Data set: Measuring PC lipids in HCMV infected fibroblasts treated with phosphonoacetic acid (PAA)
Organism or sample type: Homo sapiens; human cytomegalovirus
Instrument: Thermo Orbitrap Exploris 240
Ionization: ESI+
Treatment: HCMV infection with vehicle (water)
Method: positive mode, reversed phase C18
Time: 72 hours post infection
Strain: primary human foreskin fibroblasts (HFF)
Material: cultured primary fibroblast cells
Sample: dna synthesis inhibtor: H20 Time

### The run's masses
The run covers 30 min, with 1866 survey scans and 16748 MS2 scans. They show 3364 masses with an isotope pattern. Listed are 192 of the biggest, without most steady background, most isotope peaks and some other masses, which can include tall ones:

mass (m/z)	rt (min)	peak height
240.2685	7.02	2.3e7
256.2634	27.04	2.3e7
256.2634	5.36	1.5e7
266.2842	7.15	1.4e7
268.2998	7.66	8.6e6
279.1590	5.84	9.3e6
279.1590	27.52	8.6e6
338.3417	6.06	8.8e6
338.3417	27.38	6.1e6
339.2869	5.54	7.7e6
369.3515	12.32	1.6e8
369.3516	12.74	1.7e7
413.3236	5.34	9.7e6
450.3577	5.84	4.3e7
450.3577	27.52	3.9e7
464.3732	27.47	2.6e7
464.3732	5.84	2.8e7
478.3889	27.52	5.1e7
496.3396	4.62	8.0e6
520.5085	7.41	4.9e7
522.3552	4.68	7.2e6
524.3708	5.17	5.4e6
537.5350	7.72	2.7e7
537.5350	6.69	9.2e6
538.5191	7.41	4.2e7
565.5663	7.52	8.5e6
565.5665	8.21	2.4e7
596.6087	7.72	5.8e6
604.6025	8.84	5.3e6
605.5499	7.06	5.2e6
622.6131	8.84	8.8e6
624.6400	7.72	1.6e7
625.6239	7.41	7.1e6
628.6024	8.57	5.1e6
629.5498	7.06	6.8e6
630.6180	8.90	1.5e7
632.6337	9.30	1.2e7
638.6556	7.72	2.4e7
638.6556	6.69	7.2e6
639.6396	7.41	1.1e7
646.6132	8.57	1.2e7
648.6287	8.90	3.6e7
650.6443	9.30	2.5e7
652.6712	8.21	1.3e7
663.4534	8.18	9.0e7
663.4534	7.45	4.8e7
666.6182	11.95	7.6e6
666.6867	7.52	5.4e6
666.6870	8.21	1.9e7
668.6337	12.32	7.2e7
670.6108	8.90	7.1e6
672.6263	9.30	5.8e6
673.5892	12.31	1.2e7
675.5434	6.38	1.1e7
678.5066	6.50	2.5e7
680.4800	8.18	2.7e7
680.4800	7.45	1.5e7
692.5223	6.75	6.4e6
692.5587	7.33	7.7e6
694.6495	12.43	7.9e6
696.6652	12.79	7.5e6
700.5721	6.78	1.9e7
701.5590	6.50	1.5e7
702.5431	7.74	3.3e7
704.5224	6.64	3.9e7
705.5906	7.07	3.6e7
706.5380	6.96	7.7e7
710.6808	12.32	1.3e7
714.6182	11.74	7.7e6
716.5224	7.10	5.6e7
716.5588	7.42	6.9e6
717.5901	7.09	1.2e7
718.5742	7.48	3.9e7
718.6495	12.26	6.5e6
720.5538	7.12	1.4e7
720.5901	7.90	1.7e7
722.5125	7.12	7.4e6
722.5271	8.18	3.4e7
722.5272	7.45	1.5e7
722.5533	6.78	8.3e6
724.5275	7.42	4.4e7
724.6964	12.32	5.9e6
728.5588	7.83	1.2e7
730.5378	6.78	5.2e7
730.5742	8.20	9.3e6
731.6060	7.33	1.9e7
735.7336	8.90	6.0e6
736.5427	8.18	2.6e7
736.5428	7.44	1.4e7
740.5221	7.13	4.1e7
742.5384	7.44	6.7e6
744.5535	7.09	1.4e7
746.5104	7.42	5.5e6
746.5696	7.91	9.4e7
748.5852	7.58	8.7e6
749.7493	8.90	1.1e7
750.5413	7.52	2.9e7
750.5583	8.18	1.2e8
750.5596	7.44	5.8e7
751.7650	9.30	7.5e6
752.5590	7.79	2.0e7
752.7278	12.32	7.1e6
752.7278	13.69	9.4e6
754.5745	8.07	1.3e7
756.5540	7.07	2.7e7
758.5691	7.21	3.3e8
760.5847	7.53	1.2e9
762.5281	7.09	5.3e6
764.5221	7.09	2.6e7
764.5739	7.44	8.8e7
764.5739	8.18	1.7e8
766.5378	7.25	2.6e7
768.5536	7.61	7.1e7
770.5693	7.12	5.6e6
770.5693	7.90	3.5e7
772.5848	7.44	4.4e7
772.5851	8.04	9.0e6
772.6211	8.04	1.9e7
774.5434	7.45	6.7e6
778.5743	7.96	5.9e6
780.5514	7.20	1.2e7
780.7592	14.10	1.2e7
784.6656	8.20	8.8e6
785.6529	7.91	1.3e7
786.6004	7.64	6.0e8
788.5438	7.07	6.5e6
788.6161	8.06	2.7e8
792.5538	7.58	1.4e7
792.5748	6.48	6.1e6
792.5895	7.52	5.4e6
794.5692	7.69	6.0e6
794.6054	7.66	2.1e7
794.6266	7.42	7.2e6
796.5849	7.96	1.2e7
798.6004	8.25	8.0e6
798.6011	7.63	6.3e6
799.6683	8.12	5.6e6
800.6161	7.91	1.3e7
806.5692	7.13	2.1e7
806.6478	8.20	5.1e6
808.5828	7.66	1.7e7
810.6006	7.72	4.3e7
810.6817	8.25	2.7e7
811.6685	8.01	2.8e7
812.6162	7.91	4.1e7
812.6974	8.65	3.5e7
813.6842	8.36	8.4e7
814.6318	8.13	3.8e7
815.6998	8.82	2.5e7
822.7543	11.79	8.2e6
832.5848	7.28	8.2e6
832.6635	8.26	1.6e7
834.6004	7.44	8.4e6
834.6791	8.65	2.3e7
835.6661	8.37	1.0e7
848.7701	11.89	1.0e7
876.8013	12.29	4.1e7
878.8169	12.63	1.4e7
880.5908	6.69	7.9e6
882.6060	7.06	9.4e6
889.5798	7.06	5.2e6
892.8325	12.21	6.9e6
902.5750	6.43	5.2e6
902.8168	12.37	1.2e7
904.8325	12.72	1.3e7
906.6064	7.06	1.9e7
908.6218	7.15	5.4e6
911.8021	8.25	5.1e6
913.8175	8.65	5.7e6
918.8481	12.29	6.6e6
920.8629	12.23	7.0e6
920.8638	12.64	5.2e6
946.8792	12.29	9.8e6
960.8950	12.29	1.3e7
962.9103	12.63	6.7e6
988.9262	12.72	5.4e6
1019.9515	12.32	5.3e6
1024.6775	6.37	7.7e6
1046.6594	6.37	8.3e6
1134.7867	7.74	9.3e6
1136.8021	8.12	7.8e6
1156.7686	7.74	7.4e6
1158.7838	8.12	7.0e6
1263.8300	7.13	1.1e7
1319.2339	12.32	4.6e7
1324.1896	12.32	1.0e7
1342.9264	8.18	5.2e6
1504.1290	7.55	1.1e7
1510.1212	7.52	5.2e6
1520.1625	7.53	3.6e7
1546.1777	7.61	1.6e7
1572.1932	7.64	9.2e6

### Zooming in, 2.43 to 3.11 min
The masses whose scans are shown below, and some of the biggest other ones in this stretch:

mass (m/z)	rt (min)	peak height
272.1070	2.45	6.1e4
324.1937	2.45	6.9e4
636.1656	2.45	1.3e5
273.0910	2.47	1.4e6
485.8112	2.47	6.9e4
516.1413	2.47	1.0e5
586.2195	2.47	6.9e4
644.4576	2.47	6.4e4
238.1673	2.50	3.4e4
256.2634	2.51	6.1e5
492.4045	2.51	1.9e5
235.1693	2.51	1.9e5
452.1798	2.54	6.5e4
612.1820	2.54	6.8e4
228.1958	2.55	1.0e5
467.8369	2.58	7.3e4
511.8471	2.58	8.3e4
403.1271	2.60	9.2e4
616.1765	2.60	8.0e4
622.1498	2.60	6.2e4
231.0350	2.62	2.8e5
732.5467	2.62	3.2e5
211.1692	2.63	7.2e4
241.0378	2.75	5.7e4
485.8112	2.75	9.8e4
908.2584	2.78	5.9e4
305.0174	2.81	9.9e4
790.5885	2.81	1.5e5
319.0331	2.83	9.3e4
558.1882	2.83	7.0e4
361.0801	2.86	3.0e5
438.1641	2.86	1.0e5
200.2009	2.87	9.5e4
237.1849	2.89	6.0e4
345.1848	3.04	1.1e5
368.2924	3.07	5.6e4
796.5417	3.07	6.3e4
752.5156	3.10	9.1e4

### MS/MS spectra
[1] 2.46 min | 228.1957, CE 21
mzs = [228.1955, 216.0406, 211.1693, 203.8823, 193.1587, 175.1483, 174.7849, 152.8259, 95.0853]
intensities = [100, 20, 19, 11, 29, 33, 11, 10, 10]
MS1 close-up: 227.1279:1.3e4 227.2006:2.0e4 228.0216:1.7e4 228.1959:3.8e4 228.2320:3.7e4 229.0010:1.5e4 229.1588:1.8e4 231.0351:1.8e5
Ion formula C13H26NO2+; adduct and structure open.
Assigned peaks: 95.0853: C7H11+; 175.1483: C13H19+ (loss of 2 H2O + NH3); 193.1587: C13H21O+ (loss of H2O + NH3); 211.1693: C13H23O2+ (loss of NH3); 228.1955: C13H26NO2+ (precursor)

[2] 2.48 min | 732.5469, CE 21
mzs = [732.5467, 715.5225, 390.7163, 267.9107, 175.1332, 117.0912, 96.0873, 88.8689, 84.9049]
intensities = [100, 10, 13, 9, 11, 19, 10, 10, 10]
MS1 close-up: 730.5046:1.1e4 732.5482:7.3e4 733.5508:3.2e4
Ion formula C36H78NO13+; adduct and structure open. A better scan would help confirm this.

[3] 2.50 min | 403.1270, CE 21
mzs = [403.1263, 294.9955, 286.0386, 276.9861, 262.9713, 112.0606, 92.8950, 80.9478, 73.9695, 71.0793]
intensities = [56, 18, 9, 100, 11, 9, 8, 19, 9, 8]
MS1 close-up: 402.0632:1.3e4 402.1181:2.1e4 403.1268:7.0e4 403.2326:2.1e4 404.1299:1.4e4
Likely metal adduct ion.

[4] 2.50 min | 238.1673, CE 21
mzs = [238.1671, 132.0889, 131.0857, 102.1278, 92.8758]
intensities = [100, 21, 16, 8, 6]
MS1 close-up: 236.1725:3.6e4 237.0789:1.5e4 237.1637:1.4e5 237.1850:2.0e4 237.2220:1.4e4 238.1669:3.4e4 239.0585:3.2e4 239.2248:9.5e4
Ion formula C18H21+; adduct and structure open. The selected precursor is its M+1 isotope peak.

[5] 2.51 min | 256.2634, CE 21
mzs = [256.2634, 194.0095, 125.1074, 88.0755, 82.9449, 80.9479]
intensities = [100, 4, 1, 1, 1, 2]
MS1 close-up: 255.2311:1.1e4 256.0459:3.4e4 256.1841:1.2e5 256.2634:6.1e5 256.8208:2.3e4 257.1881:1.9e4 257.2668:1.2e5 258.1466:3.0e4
Best ion formula, uncertain: C16H34NO+.

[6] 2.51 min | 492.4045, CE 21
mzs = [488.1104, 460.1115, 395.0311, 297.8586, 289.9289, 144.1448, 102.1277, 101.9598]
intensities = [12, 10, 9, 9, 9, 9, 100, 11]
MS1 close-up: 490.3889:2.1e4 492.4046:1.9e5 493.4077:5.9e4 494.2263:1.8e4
Best ion formula, uncertain: C30H54NO4+. A better scan would help confirm this.
Assigned peaks: 102.1277: C6H16N+

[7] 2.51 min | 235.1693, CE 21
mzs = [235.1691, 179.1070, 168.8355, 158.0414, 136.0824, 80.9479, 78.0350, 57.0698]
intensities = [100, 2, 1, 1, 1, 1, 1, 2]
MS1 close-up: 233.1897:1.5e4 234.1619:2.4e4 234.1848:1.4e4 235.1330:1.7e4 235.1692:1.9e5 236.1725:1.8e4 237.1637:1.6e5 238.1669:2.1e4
Best ion formula, uncertain: C15H23O2+.

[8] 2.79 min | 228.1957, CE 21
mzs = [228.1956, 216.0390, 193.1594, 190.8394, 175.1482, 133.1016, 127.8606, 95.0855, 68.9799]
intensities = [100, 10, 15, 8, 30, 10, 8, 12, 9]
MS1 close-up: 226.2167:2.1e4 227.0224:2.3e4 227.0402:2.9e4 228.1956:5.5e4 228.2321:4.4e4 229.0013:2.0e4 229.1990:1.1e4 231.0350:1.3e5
Ion formula C13H26NO2+; adduct and structure open.
Assigned peaks: 95.0855: C7H11+; 133.1016: C10H13+; 175.1482: C13H19+ (loss of 2 H2O + NH3); 193.1594: C13H21O+ (loss of H2O + NH3); 228.1956: C13H26NO2+ (precursor)
Chance of each structure for C13H25NO2 [M+H]+: 7-oxotridecanamide, CCCCCCC(=O)CCCCCC(N)=O, p=0.10; none of these, p=0.90

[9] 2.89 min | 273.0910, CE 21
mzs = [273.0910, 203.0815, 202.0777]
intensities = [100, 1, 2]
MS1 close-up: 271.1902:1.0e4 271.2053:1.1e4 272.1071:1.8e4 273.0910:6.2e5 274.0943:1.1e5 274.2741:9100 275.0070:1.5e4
Best ion formula, uncertain: C19H13O2+.
Assigned peaks: 202.0777: C16H10+•; 273.0910: C19H13O2+ (precursor)

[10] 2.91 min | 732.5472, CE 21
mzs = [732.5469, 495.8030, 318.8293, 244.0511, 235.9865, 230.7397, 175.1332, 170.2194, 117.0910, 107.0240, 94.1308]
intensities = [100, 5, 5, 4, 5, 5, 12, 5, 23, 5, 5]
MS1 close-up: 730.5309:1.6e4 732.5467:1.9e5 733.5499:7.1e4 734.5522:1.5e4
Ion formula C36H78NO13+; adduct and structure open. A better scan would help confirm this.

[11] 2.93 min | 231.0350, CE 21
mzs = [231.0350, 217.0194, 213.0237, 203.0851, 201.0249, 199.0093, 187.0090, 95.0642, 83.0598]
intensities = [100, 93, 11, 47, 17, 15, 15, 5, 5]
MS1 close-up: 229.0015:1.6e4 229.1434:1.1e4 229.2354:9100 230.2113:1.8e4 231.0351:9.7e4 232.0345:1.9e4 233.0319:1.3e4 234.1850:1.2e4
Mass differences fit H2O to 213.0237, CH2O to 201.0249, CH4O to 199.0093.

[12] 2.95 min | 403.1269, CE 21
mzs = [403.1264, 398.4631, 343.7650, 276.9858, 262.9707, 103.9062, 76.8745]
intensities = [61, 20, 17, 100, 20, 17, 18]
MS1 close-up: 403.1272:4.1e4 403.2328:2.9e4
Ranked ion formulas (unconfirmed): C14H27O11S+ 0.33.

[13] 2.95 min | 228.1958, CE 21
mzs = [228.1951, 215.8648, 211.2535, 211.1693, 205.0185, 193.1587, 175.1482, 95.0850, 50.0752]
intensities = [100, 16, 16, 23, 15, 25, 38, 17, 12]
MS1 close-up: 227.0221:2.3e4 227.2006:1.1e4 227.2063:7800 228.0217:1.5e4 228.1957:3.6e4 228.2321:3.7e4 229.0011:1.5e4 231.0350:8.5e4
Ion formula C13H26NO2+; adduct and structure open.
Assigned peaks: 95.0850: C7H11+; 175.1482: C13H19+ (loss of 2 H2O + NH3); 193.1587: C13H21O+ (loss of H2O + NH3); 211.1693: C13H23O2+ (loss of NH3); 228.1951: C13H26NO2+ (precursor)

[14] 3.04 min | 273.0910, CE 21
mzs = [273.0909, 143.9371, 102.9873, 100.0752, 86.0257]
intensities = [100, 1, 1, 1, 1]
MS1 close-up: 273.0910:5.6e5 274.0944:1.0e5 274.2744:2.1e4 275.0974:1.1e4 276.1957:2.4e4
Best ion formula, uncertain: C19H13O2+. A better scan would help confirm this.

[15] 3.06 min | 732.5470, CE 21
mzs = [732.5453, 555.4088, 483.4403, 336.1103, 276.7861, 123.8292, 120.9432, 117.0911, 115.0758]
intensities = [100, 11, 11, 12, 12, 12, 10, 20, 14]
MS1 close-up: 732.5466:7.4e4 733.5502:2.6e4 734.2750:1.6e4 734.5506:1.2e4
Best ion formula, uncertain: C36H78NO13+. A better scan would help confirm this.

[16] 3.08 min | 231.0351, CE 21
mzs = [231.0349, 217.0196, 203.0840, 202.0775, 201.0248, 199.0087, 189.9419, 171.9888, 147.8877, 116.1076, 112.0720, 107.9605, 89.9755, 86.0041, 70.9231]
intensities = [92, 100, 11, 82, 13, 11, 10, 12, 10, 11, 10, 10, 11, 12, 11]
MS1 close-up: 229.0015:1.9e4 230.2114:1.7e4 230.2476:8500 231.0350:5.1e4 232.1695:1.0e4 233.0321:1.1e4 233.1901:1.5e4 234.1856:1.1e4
Mass differences fit CH2O to 201.0248, CH4O to 199.0087.

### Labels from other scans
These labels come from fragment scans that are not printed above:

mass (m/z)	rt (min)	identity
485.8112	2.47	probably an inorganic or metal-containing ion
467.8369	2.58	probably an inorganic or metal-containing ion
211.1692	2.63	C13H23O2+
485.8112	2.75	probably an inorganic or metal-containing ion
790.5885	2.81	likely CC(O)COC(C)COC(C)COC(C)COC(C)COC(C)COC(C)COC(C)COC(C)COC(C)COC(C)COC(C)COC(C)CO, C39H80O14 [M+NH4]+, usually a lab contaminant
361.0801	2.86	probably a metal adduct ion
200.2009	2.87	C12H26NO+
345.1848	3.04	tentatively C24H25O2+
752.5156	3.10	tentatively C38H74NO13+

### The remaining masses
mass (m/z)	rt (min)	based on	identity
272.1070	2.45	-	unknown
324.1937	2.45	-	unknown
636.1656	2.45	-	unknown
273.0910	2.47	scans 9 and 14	tentatively C19H13O2+
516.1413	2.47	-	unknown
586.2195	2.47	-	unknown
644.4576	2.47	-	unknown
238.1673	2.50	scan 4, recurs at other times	perhaps an isotope peak of C18H21+ (perhaps background, or a peak's tail)
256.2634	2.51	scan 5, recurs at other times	tentatively C16H34NO+ (perhaps background, or a peak's tail)
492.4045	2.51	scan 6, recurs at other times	tentatively C30H54NO4+ (perhaps background, or a peak's tail)
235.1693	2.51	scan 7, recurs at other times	tentatively C15H23O2+ (perhaps background, or a peak's tail)
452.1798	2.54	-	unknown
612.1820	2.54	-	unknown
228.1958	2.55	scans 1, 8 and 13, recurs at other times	C13H26NO2+ (perhaps background, or a peak's tail)
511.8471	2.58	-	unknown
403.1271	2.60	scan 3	probably a metal adduct ion
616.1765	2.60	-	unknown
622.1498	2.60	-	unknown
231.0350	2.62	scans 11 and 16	unknown
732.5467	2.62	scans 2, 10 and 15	probably C36H78NO13+
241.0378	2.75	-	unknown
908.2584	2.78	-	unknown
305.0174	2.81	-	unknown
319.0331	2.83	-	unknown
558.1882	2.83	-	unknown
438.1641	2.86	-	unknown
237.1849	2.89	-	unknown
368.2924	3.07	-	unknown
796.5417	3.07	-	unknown